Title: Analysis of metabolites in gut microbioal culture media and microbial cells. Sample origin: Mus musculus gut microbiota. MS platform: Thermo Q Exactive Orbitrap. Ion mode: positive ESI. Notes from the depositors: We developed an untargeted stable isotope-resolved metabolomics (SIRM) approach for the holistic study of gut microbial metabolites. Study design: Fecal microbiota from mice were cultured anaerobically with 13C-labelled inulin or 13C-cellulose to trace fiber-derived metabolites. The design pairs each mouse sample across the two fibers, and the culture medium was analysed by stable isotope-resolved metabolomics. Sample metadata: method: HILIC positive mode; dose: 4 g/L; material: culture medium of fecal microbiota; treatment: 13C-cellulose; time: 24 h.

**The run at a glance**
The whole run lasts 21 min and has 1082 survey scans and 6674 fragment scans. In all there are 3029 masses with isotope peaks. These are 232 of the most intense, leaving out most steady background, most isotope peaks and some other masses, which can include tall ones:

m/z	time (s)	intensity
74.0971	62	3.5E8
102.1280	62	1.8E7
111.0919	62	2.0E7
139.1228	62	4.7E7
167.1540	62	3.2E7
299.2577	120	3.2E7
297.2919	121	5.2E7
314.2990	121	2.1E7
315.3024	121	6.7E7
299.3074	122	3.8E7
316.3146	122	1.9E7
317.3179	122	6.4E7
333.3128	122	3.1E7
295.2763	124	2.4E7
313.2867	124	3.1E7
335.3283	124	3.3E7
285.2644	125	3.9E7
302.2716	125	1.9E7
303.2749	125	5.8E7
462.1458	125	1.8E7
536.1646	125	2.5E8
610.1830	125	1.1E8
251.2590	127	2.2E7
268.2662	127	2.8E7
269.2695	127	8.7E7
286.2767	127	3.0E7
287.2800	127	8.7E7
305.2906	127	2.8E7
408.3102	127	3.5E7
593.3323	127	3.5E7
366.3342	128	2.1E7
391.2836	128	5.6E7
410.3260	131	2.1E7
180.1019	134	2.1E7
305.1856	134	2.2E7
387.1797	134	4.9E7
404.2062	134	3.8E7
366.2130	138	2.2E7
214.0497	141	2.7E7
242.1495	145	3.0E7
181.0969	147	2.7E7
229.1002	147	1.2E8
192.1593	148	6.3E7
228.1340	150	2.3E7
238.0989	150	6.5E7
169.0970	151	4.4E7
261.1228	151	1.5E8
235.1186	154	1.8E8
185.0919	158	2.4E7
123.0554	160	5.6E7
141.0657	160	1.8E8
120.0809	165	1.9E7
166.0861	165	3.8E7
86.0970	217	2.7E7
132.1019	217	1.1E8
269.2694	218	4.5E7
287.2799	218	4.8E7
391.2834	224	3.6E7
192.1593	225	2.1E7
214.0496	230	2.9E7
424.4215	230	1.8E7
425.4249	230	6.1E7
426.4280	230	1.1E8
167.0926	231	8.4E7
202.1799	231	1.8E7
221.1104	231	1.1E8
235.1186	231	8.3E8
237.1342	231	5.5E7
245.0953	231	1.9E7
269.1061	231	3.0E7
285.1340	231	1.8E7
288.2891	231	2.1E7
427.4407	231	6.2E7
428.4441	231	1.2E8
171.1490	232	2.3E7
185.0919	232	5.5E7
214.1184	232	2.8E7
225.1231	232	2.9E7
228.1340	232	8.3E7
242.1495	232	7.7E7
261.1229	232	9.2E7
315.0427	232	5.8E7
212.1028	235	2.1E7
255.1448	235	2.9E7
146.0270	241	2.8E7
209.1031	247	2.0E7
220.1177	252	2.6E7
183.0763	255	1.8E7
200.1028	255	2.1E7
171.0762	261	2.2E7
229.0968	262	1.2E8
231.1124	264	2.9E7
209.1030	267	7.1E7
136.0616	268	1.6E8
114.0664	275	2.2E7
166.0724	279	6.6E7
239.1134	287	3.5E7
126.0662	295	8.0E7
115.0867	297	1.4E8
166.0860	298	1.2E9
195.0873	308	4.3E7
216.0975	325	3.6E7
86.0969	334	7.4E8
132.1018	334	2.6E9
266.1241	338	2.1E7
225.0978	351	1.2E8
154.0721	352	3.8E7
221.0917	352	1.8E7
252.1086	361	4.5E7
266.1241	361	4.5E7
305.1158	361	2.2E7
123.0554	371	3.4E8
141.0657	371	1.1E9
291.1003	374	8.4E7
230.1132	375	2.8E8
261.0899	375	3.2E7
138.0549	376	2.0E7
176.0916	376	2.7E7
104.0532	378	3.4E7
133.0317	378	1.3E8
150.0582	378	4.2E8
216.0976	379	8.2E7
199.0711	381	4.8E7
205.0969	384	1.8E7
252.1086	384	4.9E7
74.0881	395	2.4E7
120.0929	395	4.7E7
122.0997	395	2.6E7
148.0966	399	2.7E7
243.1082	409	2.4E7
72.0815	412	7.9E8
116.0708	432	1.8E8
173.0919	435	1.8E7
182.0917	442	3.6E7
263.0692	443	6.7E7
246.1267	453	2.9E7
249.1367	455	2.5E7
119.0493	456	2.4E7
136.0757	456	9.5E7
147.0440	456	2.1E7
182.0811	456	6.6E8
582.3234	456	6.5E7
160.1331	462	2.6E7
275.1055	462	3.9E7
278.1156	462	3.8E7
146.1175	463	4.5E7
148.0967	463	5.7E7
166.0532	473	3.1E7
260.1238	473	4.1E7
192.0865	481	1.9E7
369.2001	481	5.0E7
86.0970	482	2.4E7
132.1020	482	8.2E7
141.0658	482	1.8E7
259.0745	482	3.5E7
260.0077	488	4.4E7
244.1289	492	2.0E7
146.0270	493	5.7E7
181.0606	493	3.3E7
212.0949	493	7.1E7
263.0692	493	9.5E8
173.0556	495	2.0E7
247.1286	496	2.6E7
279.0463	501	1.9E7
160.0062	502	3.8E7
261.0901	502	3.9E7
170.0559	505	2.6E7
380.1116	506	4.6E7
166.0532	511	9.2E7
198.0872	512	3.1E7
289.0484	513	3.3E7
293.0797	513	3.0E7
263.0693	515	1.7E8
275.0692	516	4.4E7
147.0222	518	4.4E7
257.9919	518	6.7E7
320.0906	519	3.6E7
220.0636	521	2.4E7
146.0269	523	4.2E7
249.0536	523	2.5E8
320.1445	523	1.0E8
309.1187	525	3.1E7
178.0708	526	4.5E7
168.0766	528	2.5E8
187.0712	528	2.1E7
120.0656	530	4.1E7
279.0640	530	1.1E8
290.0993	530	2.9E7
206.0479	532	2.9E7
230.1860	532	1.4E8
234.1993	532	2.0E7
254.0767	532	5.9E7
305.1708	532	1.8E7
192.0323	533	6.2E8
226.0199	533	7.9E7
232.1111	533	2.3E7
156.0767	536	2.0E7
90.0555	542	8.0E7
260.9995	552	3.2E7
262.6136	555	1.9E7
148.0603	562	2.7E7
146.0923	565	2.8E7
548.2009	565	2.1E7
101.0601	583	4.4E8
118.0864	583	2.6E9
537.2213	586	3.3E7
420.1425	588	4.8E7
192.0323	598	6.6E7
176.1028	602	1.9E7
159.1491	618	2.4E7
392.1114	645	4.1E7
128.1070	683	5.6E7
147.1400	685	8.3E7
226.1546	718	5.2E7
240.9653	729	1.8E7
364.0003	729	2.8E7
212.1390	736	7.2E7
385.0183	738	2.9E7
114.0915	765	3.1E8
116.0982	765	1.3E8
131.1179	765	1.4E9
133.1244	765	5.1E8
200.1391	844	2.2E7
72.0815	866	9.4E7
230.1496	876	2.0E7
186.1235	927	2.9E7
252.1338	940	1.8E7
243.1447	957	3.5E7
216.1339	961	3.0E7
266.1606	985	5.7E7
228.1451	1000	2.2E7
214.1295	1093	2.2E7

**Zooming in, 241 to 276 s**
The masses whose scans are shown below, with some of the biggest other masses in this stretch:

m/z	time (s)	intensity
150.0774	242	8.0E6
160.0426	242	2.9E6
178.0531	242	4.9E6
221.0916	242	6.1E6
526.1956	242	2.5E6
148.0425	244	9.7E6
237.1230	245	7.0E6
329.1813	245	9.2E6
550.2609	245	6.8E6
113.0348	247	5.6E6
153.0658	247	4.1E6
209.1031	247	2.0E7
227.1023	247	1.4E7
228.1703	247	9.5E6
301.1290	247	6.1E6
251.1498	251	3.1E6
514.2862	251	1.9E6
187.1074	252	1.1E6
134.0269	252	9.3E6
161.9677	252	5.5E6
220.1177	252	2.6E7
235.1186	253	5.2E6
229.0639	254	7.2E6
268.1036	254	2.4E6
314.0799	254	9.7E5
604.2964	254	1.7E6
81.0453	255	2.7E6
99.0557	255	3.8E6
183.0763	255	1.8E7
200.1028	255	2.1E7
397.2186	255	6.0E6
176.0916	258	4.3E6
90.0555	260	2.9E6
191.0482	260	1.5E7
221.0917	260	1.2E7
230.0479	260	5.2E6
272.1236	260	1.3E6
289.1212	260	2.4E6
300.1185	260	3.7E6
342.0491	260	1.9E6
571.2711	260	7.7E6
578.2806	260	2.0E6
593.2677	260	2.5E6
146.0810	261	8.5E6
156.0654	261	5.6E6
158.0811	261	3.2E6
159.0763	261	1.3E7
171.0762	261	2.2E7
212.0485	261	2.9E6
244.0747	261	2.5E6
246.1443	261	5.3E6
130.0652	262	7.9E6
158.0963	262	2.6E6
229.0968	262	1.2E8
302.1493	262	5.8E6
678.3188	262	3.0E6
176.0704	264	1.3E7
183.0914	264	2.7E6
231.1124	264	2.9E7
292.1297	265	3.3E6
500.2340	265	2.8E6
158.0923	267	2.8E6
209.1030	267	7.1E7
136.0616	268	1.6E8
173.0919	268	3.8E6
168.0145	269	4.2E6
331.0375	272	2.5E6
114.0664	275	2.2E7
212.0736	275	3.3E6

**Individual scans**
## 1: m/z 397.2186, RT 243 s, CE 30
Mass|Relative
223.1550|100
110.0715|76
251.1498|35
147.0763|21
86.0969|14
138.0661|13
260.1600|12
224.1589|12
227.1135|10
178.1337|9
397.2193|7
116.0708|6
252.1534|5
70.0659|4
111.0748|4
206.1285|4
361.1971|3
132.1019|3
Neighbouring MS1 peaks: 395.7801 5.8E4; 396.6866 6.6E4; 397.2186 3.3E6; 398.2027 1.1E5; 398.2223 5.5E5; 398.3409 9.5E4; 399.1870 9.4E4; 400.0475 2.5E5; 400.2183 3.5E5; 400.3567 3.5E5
[M+H]+ of C17H28N6O5; a weak lead is CC(C)CC(NC(=O)C(N)Cc1cnc[nH]1)C(=O)NC(CCC(N)=O)C(=O)O or something close to it. Confidence 0.52. Class: Polypeptides.
Assigned peaks: 86.0969: C5H12N+ | 110.0715: C5H8N3+ | 116.0708: C5H10NO2+ | 138.0661: C6H8N3O+ | 147.0763: C5H11N2O3+ | 178.1337: C10H16N3+ | 227.1135: C9H15N4O3+ | 251.1498: C12H19N4O2+ | 260.1600: C11H22N3O4+ | 397.2193: C17H29N6O5+ precursor
Chance of each structure for C17H28N6O5 [M+H]+: CC(C)CC(NC(=O)C(N)Cc1cnc[nH]1)C(=O)NC(CCC(N)=O)C(=O)O: 0.10 | CCC(C)C(NC(=O)C(N)Cc1cnc[nH]1)C(=O)NC(CCC(N)=O)C(=O)O: 0.04 | other: 0.86

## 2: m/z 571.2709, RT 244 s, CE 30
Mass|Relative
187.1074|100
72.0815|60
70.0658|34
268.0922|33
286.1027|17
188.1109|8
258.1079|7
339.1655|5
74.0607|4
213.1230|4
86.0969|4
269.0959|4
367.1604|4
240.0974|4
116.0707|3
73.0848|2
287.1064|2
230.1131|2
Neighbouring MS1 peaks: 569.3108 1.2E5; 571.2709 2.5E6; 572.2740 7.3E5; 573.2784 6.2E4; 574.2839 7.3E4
Ion formula probably C24H39N6O10+. Confidence 0.64.
Assigned peaks: 70.0658: C4H8N+ | 72.0815: C4H10N+ | 74.0607: C3H8NO+ | 86.0969: C5H12N+ | 187.1074: C8H15N2O3+ | 213.1230: C10H17N2O3+ | 258.1079: C10H16N3O5+

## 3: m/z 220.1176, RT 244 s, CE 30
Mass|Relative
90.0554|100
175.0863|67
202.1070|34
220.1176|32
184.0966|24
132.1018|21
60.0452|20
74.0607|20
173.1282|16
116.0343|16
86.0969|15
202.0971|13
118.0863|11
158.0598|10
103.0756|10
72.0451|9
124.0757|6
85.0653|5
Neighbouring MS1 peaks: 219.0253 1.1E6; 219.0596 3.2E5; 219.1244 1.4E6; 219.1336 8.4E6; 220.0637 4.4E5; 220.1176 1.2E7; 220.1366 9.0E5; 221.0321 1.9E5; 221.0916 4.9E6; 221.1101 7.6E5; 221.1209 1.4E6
Best structure, with high confidence: pantothenic acid, CC(C)(CO)C(O)C(=O)NCCC(=O)O (C9H17NO5, [M+H]+). Confidence 0.92.
Assigned peaks: 60.0452: C2H6NO+ | 72.0451: C3H6NO+ | 74.0607: C3H8NO+ | 85.0653: C5H9O+ | 86.0969: C5H12N+ | 90.0554: C3H8NO2+ | 103.0756: C5H11O2+ from *C(O)C(C)(C)CO | 116.0343: C4H6NO3+ from *C(=O)NCCC(=O)O | 118.0863: C5H12NO2+ | 124.0757: C7H10NO+ | 132.1018: C6H14NO2+ (loss of C3H4O3) | 184.0966: C9H14NO3+ (loss of 2 H2O) | 202.1070: C9H16NO4+ (loss of H2O) | 220.1176: C9H18NO5+ precursor
Chance of each structure for C9H17NO5 [M+H]+: pantothenic acid, CC(C)(CO)C(O)C(=O)NCCC(=O)O: 0.92 | other: 0.08

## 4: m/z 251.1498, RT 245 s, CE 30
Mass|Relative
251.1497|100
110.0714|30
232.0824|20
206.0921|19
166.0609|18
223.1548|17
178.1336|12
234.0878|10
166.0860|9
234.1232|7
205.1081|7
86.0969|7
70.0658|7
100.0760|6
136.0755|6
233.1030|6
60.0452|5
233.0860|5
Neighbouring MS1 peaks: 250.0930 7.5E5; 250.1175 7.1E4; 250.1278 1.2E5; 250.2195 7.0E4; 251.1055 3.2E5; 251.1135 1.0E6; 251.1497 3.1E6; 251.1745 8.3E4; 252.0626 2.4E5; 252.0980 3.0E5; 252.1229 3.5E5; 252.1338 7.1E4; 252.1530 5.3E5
Ion formula probably C12H19N4O2+. Confidence 0.83. Class: Carboxylic acids and derivatives.
Assigned peaks: 60.0452: C2H6NO+ | 70.0658: C4H8N+ | 86.0969: C5H12N+ | 100.0760: C5H10NO+ | 110.0714: C5H8N3+ | 136.0755: C8H10NO+ | 166.0609: C7H8N3O2+ (loss of C5H11N) | 166.0860: C9H12NO2+ (loss of C3H7N3) | 178.1336: C10H16N3+ (loss of C2H3NO2) | 205.1081: C10H13N4O+ (loss of C2H6O) | 206.0921: C10H12N3O2+ (loss of C2H7N) | 223.1548: C11H19N4O+ (loss of CO) | 234.1232: C12H16N3O2+ (loss of NH3) | 251.1497: C12H19N4O2+ precursor
Chance of each structure for C12H18N4O2 [M+H]+: Cyclo(histidyl-leucyl), CC(C)CC1NC(=O)C(Cc2cnc[nH]2)NC1=O: 0.10 | other: 0.90

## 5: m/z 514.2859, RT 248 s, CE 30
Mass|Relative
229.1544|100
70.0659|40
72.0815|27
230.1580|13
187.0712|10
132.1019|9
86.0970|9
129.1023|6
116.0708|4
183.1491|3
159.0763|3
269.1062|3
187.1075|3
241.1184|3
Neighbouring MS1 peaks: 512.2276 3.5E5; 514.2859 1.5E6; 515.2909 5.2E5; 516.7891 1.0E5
Composition C23H40N5O8+; not identified further. Confidence 0.99.
Assigned peaks: 70.0659: C4H8N+ | 72.0815: C4H10N+ | 86.0970: C5H12N+ | 129.1023: C6H13N2O+ | 132.1019: C6H14NO2+ | 187.0712: C7H11N2O4+ | 229.1544: C11H21N2O3+

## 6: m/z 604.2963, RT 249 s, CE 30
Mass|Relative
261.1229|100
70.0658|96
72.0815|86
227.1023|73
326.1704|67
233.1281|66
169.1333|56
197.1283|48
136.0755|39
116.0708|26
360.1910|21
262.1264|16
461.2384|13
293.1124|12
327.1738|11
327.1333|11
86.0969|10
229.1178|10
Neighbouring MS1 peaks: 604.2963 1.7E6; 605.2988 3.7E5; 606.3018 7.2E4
Ion C29H42N5O9+, likely [M+H]+ of C29H41N5O9; structure open. Confidence 0.97. Class: Polypeptides.
Assigned peaks: 70.0658: C4H8N+ | 72.0815: C4H10N+ | 86.0969: C5H12N+ | 116.0708: C5H10NO2+ | 136.0755: C8H10NO+ | 169.1333: C9H17N2O+ | 197.1283: C10H17N2O2+ | 227.1023: C10H15N2O4+ | 229.1178: C10H17N2O4+ | 233.1281: C13H17N2O2+ | 261.1229: C14H17N2O3+ | 326.1704: C15H24N3O5+ | 360.1910: C19H26N3O4+ | 461.2384: C23H33N4O6+
Chance of each structure for C29H41N5O9 [M+H]+: beta-casochemotide-1, CC(C)C(NC(=O)C1CCCN1C(=O)C(N)Cc1ccc(O)cc1)C(=O)NC(CCC(=O)O)C(=O)N1CCCC1C(=O)O: 0.56 | other: 0.44

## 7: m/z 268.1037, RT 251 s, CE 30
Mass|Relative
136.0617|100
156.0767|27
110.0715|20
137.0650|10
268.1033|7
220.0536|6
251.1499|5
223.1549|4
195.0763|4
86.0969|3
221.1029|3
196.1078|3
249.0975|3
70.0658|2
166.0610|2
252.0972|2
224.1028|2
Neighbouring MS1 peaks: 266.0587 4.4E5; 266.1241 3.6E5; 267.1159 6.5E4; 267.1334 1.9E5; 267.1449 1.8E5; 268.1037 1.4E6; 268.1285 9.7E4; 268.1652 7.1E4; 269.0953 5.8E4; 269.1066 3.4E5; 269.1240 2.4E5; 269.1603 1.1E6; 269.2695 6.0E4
[M+H]+ of C10H13N5O4, probably Adenosine, Nc1ncnc2c1ncn2C1OC(CO)C(O)C1O. This scan alone may not settle the call. Confidence 0.74.
Assigned peaks: 110.0715: C5H8N3+ | 136.0617: C5H6N5+ protonated adenine | 156.0767: C6H10N3O2+ | 268.1033: C10H14N5O4+ precursor
Chance of each structure for C10H13N5O4 [M+H]+: Adenosine, Nc1ncnc2c1ncn2C1OC(CO)C(O)C1O: 0.74 | other: 0.26

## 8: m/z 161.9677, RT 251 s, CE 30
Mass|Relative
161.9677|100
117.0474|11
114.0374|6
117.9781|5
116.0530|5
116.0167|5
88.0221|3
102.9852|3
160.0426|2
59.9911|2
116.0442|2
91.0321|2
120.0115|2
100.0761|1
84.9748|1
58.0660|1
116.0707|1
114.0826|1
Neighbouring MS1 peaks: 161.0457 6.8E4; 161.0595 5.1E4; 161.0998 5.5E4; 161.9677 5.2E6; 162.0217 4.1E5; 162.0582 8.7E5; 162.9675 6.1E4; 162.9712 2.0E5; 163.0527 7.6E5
Mass differences fit CO2 to 117.9781.

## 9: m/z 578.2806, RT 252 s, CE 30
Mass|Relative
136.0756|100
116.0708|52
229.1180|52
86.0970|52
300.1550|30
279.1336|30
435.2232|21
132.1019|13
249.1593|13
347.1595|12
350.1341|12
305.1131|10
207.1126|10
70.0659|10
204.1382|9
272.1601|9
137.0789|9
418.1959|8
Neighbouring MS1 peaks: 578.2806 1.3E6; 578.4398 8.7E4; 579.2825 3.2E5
[M+H]+ of C27H39N5O9; a weak lead is CC(C)CC(NC(=O)C(CC(=O)O)NC(=O)C(N)Cc1ccc(O)cc1)C(=O)NC(C)C(=O)N1CCCC1C(=O)O or something close to it. Confidence 0.52. Class: Polypeptides.
Assigned peaks: 70.0659: C4H8N+ | 86.0970: C5H12N+ | 116.0708: C5H10NO2+ | 132.1019: C6H14NO2+ | 136.0756: C8H10NO+ | 204.1382: C13H18NO+ | 207.1126: C11H15N2O2+ | 229.1180: C10H17N2O4+ | 249.1593: C14H21N2O2+ | 272.1601: C12H22N3O4+ | 279.1336: C14H19N2O4+ | 300.1550: C13H22N3O5+ | 305.1131: C15H17N2O5+ | 350.1341: C16H20N3O6+ | 435.2232: C21H31N4O6+

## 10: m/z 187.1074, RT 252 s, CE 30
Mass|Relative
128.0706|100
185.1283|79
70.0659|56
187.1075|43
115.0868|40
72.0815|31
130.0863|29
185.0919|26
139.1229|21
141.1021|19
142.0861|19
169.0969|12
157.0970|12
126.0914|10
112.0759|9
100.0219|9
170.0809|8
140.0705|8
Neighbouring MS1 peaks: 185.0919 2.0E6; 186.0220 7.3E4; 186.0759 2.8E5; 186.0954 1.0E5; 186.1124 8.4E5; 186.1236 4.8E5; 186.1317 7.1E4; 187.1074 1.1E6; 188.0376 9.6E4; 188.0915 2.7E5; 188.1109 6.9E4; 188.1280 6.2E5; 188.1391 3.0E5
Ion C8H15N2O3+, likely [M+H]+ of C8H14N2O3; structure open. Confidence 0.85. Class: Carboxylic acids and derivatives.
Assigned peaks: 70.0659: C4H8N+ | 72.0815: C4H10N+ | 112.0759: C6H10NO+ (loss of C2H5NO2) | 115.0868: C5H11N2O+ (loss of C3H4O2) | 126.0914: C7H12NO+ (loss of CH3NO2) | 128.0706: C6H10NO2+ (loss of C2H5NO) | 130.0863: C6H12NO2+ (loss of C2H3NO) | 140.0705: C7H10NO2+ (loss of CH5NO) | 141.1021: C7H13N2O+ (loss of CH2O2) | 142.0861: C7H12NO2+ (loss of CH3NO) | 157.0970: C7H13N2O2+ (loss of CH2O) | 169.0969: C8H13N2O2+ (loss of H2O) | 170.0809: C8H12NO3+ (loss of NH3) | 187.1075: C8H15N2O3+ precursor

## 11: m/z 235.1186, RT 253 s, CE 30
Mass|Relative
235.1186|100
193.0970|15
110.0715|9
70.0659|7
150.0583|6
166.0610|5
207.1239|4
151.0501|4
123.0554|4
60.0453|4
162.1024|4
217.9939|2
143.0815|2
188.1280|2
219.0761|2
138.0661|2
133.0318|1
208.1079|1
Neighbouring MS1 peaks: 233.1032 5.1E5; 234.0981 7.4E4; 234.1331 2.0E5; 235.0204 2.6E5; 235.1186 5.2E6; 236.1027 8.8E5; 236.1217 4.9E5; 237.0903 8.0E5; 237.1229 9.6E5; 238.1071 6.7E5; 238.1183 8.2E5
Tentatively Cyclo(his-pro), O=C1C(Cc2cnc[nH]2)N=C(O)C2CCCN12 (C11H14N4O2, [M+H]+). Confidence 0.63. Class: Carboxylic acids and derivatives.
Assigned peaks: 60.0453: C2H6NO+ | 70.0659: C4H8N+ | 110.0715: C5H8N3+ | 123.0554: C6H7N2O+ | 138.0661: C6H8N3O+ (loss of C5H7NO) | 143.0815: C6H11N2O2+ (loss of C5H4N2) | 151.0501: C7H7N2O2+ (loss of C4H8N2) | 162.1024: C9H12N3+ (loss of C2H3NO2) | 166.0610: C7H8N3O2+ (loss of C4H7N) | 193.0970: C10H13N2O2+ (loss of CH2N2) | 207.1239: C10H15N4O+ (loss of CO) | 208.1079: C10H14N3O2+ (loss of HCN) | 235.1186: C11H15N4O2+ precursor
Chance of each structure for C11H14N4O2 [M+H]+: Cyclo(his-pro), O=C1C(Cc2cnc[nH]2)N=C(O)C2CCCN12: 0.63 | other: 0.37

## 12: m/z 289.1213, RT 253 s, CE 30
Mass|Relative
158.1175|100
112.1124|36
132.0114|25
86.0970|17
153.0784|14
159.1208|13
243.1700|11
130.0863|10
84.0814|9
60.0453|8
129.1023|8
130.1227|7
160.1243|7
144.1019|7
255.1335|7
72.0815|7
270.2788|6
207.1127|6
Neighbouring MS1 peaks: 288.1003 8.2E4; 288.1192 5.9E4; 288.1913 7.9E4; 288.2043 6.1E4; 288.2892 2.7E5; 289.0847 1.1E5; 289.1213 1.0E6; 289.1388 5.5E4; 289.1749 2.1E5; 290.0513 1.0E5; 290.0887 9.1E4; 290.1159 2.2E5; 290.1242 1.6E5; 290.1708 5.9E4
Formula candidates: C12H21N2O4S+ 0.88. If right, neutral C12H20N2O4S, [M+H]+. If C12H21N2O4S+: assigned ions: 255.1335 C12H19N2O4+, 207.1127 C11H15N2O2+, 158.1175 C8H16NO2+, 144.1019 C7H14NO2+, 132.0114 C4H6NO2S+, 130.1227 C7H16NO+, 130.0863 C6H12NO2+, 129.1023 C6H13N2O+, 112.1124 C7H14N+, 86.0970 C5H12N+, 84.0814 C5H10N+, 72.0815 C4H10N+, 60.0453 C2H6NO+.

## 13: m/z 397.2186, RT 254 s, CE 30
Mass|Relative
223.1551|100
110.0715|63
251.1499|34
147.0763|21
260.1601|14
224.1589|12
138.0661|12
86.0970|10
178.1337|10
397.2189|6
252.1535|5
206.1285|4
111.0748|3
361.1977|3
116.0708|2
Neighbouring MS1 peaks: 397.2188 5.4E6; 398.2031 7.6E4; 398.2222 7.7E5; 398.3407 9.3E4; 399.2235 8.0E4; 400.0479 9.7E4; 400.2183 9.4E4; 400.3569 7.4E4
[M+H]+ of C17H28N6O5; a weak lead is CC(C)CC(NC(=O)C(N)Cc1cnc[nH]1)C(=O)NC(CCC(N)=O)C(=O)O or something close to it. Confidence 0.52. Class: Polypeptides.
Assigned peaks: 86.0970: C5H12N+ | 110.0715: C5H8N3+ | 138.0661: C6H8N3O+ | 147.0763: C5H11N2O3+ | 178.1337: C10H16N3+ | 251.1499: C12H19N4O2+ | 260.1601: C11H22N3O4+ | 397.2189: C17H29N6O5+ precursor
Chance of each structure for C17H28N6O5 [M+H]+: CC(C)CC(NC(=O)C(N)Cc1cnc[nH]1)C(=O)NC(CCC(N)=O)C(=O)O: 0.10 | CCC(C)C(NC(=O)C(N)Cc1cnc[nH]1)C(=O)NC(CCC(N)=O)C(=O)O: 0.04 | other: 0.86

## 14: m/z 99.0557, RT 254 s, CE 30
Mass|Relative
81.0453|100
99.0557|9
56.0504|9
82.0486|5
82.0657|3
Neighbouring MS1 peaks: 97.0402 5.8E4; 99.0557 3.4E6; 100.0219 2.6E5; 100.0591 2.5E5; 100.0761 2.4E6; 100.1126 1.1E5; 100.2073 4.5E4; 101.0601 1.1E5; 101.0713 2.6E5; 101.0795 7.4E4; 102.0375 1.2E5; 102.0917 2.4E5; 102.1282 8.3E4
Tentatively 1H-imidazol-5-ylmethanol, OCc1cnc[nH]1 (C4H6N2O, [M+H]+). Confidence 0.57. Class: Azoles.
Assigned peaks: 56.0504: C3H6N+ (loss of HNCO) | 81.0453: C4H5N2+ (loss of H2O) | 99.0557: C4H7N2O+ precursor
Chance of each structure for C4H6N2O [M+H]+: 1H-imidazol-5-ylmethanol, OCc1cnc[nH]1: 0.57 | 1,2-dihydropyrazin-2-ol, OC1C=NC=CN1: 0.12 | 4H-pyrazol-3-ylmethanol, OCC1=NN=CC1: 0.04 | other: 0.27

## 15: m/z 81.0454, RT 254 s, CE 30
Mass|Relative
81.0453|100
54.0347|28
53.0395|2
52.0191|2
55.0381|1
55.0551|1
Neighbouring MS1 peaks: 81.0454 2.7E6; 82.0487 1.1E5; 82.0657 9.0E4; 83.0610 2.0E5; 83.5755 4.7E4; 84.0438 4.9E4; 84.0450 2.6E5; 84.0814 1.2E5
Comes out with scan 14, which has this ion among its fragments, so it may be a piece broken off in the ion source. Without that clue: Ion C4H5N2+, likely [M+H]+ of C4H4N2; structure open. Confidence 0.90.
Assigned peaks: 52.0191: C3H2N+ (loss of CH3N) | 54.0347: C3H4N+ (loss of HCN) | 81.0453: C4H5N2+ precursor
Chance of each structure: Pyrimidine, c1cncnc1 as [M+H]+: 0.18 | 1H-imidazol-5-ylmethanol, OCc1cnc[nH]1 as [M+H-H2O]+: 0.07 | Pyrazine, c1cnccn1 as [M+H]+: 0.03 | other: 0.72

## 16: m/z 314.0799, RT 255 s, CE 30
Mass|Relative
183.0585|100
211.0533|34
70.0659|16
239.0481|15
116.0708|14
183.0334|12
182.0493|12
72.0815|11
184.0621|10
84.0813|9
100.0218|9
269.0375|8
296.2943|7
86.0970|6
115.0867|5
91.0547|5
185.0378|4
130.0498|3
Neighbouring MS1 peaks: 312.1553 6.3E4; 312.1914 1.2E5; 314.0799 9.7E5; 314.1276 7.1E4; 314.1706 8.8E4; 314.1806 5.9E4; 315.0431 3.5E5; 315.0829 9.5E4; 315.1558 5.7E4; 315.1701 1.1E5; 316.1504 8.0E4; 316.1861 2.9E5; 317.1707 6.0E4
Mass differences fit C2H5NO2 to 239.0481. Formula candidates: C12H16N3O5S+ 0.55. If right, neutral C12H15N3O5S, [M+H]+. If C12H16N3O5S+: fragments: 239.0481 C10H11N2O3S+, 211.0533 C9H11N2O2S+, 185.0378 C7H9N2O2S+, 183.0585 C8H11N2OS+, 183.0334 C5H11O5S+, 182.0493 C5H12NO4S+, 116.0708 C5H10NO2+, 115.0867 C5H11N2O+, 100.0218 C4H6NS+, 91.0547 C7H7+, 86.0970 C5H12N+, 84.0813 C5H10N+, 72.0815 C4H10N+, 70.0659 C4H8N+.

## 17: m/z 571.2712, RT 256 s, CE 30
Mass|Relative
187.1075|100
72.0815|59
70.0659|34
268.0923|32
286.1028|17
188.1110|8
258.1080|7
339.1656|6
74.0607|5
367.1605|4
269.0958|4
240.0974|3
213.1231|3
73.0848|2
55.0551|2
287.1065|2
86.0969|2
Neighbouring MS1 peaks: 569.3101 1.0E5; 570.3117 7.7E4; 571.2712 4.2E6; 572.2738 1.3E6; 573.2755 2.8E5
Ion formula probably C24H39N6O10+. Confidence 0.64.
Assigned peaks: 70.0659: C4H8N+ | 72.0815: C4H10N+ | 74.0607: C3H8NO+ | 187.1075: C8H15N2O3+ | 258.1080: C10H16N3O5+ | 268.0923: C11H14N3O5+ | 286.1028: C11H16N3O6+

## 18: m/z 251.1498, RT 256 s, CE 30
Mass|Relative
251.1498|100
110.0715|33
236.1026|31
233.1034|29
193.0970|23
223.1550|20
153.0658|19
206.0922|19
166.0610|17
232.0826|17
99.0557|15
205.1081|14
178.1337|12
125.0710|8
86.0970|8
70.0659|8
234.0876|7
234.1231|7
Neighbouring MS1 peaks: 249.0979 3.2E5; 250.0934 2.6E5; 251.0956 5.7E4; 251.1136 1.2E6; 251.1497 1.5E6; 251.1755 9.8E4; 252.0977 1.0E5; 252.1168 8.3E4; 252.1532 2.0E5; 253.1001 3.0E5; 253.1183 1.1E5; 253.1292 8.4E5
Ion formula probably C12H19N4O2+. Confidence 0.65. The spectrum may be mixed.
Assigned peaks: 70.0659: C4H8N+ | 86.0970: C5H12N+ | 99.0557: C4H7N2O+ | 110.0715: C5H8N3+ | 125.0710: C6H9N2O+ | 153.0658: C7H9N2O2+ (loss of C5H10N2) | 166.0610: C7H8N3O2+ (loss of C5H11N) | 178.1337: C10H16N3+ (loss of C2H3NO2) | 193.0970: C10H13N2O2+ (loss of C2H6N2) | 205.1081: C10H13N4O+ (loss of C2H6O) | 206.0922: C10H12N3O2+ (loss of C2H7N) | 223.1550: C11H19N4O+ (loss of CO) | 234.1231: C12H16N3O2+ (loss of NH3) | 251.1498: C12H19N4O2+ precursor

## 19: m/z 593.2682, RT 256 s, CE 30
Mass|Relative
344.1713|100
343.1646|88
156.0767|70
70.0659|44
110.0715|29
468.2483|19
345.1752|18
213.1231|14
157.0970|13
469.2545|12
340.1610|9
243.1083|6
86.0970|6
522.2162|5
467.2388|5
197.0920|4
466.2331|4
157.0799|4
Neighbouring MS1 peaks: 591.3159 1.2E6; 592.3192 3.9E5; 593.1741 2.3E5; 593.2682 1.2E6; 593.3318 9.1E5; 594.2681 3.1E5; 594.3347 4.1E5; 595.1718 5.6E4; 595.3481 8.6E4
By mass alone: 156.0767 C6H10N3O2+, 86.0970 C5H12N+, 70.0659 C4H8N+. Formula candidates: C24H41N4O13+ 0.17.

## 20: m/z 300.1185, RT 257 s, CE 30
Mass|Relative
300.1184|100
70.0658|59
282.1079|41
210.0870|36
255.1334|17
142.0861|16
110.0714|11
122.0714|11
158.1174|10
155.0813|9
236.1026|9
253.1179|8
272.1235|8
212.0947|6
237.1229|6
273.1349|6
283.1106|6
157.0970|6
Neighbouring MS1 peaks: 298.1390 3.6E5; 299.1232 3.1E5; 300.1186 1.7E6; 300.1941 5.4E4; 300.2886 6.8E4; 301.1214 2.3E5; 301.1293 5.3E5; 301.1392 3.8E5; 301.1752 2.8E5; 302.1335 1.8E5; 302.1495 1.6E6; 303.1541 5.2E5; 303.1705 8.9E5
Formula C12H17N3O6 ([M+H]+), rings plus double bonds: 6. No structure assigned.
Assigned peaks: 70.0658: C4H8N+ | 110.0714: C5H8N3+ | 122.0714: C6H8N3+ | 142.0861: C7H12NO2+ | 155.0813: C7H11N2O2+ | 157.0970: C7H13N2O2+ | 158.1174: C8H16NO2+ | 210.0870: C9H12N3O3+ (loss of C3H6O3) | 236.1026: C11H14N3O3+ (loss of CH2O2 + H2O) | 272.1235: C11H18N3O5+ (loss of CO) | 282.1079: C12H16N3O5+ (loss of H2O) | 300.1184: C12H18N3O6+ precursor

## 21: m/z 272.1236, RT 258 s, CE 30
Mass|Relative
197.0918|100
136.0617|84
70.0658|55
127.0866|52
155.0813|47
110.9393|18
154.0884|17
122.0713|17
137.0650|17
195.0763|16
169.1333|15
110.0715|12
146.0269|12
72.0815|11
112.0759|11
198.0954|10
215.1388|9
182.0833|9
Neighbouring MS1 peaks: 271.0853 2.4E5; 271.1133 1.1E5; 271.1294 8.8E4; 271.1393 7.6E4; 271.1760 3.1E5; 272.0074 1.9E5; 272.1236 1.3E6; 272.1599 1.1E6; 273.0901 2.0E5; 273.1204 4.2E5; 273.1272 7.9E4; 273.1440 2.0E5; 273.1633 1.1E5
Ion C11H18N3O5+, likely [M+H]+ of C11H17N3O5; structure open. Confidence 0.77. The spectrum may be mixed.
Assigned peaks: 70.0658: C4H8N+ | 72.0815: C4H10N+ | 110.0715: C5H8N3+ | 112.0759: C6H10NO+ | 122.0713: C6H8N3+ | 127.0866: C6H11N2O+ | 136.0617: C4H10NO4+ | 155.0813: C7H11N2O2+ | 169.1333: C9H17N2O+ | 195.0763: C9H11N2O3+ (loss of C2H7NO2) | 197.0918: C9H13N2O3+ (loss of C2H5NO2)

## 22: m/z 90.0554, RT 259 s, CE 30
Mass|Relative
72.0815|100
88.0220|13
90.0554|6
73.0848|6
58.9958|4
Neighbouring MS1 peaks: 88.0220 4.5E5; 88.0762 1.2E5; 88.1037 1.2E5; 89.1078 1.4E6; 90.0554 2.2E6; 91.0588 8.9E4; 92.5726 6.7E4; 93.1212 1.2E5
Ion formula probably C3H8NO2+. Some main peaks are unassigned, so the spectrum may be mixed.

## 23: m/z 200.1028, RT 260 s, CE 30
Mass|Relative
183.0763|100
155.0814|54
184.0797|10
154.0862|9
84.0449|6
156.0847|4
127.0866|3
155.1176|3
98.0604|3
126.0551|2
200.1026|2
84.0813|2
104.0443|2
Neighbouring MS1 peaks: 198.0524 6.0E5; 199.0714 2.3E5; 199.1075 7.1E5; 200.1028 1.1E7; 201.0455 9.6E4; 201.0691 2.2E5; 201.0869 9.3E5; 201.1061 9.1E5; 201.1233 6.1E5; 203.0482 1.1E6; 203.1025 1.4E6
Composition C8H14N3O3+; not identified further. Confidence 0.99. Class: Carboxylic acids and derivatives.
Assigned peaks: 84.0449: C4H6NO+ | 155.0814: C7H11N2O2+ (loss of CH3NO) | 183.0763: C8H11N2O3+ (loss of NH3) | 200.1026: C8H14N3O3+ precursor
Chance of each structure for C8H13N3O3 [M+H]+: 3-[(2S,5S)-5-methyl-3,6-dioxopiperazin-2-yl]propanamide, CC1NC(=O)C(CCC(N)=O)NC1=O: 0.27 | other: 0.73

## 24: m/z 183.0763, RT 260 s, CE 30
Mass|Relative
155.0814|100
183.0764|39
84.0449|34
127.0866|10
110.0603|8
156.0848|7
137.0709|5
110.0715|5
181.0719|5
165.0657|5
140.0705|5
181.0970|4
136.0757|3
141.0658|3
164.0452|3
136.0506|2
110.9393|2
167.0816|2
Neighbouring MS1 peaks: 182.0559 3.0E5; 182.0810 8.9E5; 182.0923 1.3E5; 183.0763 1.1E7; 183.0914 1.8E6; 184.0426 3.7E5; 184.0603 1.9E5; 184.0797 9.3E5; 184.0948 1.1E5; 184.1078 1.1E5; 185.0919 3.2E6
Appears at about the same time as scan 23, which has this ion among its fragments, so it may be a piece broken off in the ion source. Without that clue: Composition C8H11N2O3+; not identified further. Confidence 0.99.
Assigned peaks: 84.0449: C4H6NO+ (loss of C4H5NO2) | 110.0603: C6H8NO+ (loss of C2H3NO2) | 127.0866: C6H11N2O+ (loss of C2O2) | 137.0709: C7H9N2O+ (loss of CH2O2) | 140.0705: C7H10NO2+ (loss of HNCO) | 155.0814: C7H11N2O2+ (loss of CO) | 165.0657: C8H9N2O2+ (loss of H2O) | 183.0764: C8H11N2O3+ precursor

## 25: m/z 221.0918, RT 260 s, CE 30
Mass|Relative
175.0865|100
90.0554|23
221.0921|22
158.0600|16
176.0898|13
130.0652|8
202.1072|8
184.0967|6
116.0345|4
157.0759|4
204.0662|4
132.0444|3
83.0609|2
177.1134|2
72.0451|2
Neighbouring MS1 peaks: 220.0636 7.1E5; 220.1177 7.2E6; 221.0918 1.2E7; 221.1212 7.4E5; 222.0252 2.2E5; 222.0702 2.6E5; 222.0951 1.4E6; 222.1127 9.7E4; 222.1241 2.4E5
Tentatively Oxindolylalanine, NC(CC1C(=O)Nc2ccccc21)C(=O)O (C11H12N2O3, [M+H]+). Confidence 0.56.
Assigned peaks: 90.0554: C3H8NO2+ | 130.0652: C9H8N+ (loss of C2H5NO3) | 158.0600: C10H8NO+ (loss of CH5NO2) | 175.0865: C10H11N2O+ (loss of CH2O2) | 221.0921: C11H13N2O3+ precursor
Chance of each structure for C11H12N2O3 [M+H]+: Oxindolylalanine, NC(CC1C(=O)Nc2ccccc21)C(=O)O: 0.56 | 2-(3-amino-2-oxo-3,4-dihydro-1H-quinolin-4-yl)acetic acid, NC1C(=O)Nc2ccccc2C1CC(=O)O: 0.04 | 2-amino-3-(3-hydroxyindol-3-yl)propanoic acid, NC(CC1(O)C=Nc2ccccc21)C(=O)O: 0.04 | O=C(O)C1CC2(O)c3ccccc3NC2N1: 0.04 | other: 0.32

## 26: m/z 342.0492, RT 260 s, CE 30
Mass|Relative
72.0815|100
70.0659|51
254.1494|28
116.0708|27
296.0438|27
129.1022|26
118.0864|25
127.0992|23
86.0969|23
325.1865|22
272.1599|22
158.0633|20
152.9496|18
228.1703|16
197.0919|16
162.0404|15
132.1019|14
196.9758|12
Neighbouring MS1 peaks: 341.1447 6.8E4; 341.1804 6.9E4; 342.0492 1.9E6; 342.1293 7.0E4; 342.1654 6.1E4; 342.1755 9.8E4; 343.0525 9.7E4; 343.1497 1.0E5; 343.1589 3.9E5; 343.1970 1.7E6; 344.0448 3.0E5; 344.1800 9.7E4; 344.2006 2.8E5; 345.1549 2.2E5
Mass differences fit CH2O2 to 296.0438. By mass alone: 118.0864 C5H12NO2+, 116.0708 C5H10NO2+, 86.0969 C5H12N+, 72.0815 C4H10N+, 70.0659 C4H8N+. Formula candidates: C10H16NO10S+ 0.21.

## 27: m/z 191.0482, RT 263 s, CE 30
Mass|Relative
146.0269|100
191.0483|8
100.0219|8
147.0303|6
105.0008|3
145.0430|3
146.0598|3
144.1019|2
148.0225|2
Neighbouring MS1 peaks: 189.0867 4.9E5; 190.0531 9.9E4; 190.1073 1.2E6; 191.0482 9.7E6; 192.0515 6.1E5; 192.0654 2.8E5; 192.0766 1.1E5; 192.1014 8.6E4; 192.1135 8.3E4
Ion C6H11N2O3S+, likely [M+H]+ of C6H10N2O3S; structure open. Confidence 0.86. Class: Carboxylic acids and derivatives.
Assigned peaks: 100.0219: C4H6NS+ (loss of C2H5NO3) | 146.0269: C5H8NO2S+ (loss of CH3NO) | 191.0483: C6H11N2O3S+ precursor

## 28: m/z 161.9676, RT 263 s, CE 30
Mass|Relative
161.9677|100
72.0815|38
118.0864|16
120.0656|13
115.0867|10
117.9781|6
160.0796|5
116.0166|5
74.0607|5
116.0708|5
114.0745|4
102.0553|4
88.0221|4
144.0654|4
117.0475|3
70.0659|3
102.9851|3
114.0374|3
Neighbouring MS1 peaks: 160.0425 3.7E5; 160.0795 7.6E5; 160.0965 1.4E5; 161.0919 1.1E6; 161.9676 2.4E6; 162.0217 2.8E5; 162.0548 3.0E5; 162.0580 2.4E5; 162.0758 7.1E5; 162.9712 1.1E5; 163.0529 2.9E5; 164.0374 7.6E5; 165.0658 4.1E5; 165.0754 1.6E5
Mass differences fit CO2 to 117.9781.

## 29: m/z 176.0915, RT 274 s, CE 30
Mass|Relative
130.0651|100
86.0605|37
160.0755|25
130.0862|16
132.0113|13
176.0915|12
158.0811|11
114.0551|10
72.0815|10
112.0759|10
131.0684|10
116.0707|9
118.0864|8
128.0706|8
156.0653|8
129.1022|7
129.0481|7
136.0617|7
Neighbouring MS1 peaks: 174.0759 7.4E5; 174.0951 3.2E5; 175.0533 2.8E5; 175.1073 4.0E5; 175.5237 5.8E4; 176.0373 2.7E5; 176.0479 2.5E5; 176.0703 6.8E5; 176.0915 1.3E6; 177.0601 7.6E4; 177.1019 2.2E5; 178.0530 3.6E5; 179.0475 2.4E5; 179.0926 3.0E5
Ion C7H14NO4+, likely [M+H]+ of C7H13NO4; structure open. Some main peaks are unassigned, so the spectrum may be mixed.

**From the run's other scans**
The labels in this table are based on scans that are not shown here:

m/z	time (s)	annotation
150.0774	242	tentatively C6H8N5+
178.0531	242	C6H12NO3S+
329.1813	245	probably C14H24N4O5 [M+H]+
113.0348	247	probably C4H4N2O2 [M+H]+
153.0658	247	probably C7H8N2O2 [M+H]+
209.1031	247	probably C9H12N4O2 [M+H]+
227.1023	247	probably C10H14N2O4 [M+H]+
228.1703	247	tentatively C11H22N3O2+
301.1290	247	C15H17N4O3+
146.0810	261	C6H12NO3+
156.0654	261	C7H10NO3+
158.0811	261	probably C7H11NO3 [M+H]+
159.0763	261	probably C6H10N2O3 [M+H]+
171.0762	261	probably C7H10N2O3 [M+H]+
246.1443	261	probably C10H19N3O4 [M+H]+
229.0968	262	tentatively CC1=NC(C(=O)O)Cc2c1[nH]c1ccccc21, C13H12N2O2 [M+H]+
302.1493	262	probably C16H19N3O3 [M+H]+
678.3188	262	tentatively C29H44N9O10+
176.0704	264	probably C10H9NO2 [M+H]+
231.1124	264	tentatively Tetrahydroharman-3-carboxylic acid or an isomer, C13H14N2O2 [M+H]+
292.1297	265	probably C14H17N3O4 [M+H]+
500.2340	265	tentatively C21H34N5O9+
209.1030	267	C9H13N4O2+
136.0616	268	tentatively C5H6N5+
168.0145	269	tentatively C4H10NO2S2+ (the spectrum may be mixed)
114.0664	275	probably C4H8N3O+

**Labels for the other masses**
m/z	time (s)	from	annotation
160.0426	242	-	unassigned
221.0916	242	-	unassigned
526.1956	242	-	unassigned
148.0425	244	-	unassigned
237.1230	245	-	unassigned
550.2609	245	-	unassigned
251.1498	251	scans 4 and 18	tentatively C12H19N4O2+
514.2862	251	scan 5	C23H40N5O8+
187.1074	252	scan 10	probably C8H14N2O3 [M+H]+
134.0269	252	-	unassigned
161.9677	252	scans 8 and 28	unassigned
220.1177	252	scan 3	pantothenic acid, C9H17NO5 [M+H]+
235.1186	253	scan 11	tentatively Cyclo(his-pro), C11H14N4O2 [M+H]+
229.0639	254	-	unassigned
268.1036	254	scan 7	likely Adenosine, C10H13N5O4 [M+H]+
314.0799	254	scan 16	unassigned
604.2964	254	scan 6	probably C29H41N5O9 [M+H]+
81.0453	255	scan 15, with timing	C4H5N2+, probably an in-source fragment of the molecule that gives 99.0557 (tentatively 1H-imidazol-5-ylmethanol)
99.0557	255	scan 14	tentatively 1H-imidazol-5-ylmethanol, C4H6N2O [M+H]+
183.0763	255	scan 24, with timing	C8H11N2O3+, probably an in-source fragment of the molecule that gives 200.1028 (C8H14N3O3+)
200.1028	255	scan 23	C8H14N3O3+
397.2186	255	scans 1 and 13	tentatively CC(C)CC(NC(=O)C(N)Cc1cnc[nH]1)C(=O)NC(CCC(N)=O)C(=O)O or an isomer, C17H28N6O5 [M+H]+
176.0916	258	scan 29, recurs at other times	probably C7H13NO4 [M+H]+ (the spectrum may be mixed) (perhaps background, or a peak's tail)
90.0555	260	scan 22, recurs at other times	tentatively C3H8NO2+ (the spectrum may be mixed) (perhaps background, or a peak's tail)
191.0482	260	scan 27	probably C6H10N2O3S [M+H]+
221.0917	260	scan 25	tentatively Oxindolylalanine, C11H12N2O3 [M+H]+
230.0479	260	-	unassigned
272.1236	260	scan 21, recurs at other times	probably C11H17N3O5 [M+H]+ (the spectrum may be mixed) (perhaps background, or a peak's tail)
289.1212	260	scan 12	unassigned
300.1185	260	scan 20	probably C12H17N3O6 [M+H]+
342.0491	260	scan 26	unassigned
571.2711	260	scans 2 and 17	tentatively C24H39N6O10+
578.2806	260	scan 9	tentatively CC(C)CC(NC(=O)C(CC(=O)O)NC(=O)C(N)Cc1ccc(O)cc1)C(=O)NC(C)C(=O)N1CCCC1C(=O)O or an isomer, C27H39N5O9 [M+H]+
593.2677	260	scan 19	unassigned
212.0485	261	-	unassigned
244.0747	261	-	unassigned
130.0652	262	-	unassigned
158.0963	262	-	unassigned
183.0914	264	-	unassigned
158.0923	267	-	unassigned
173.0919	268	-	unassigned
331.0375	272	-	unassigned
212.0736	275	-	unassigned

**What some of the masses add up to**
- At 255 s, 2 masses probably come from one molecule, tentatively 1H-imidazol-5-ylmethanol (C4H6N2O): 99.0557 [M+H]+ and 81.0453 fragment.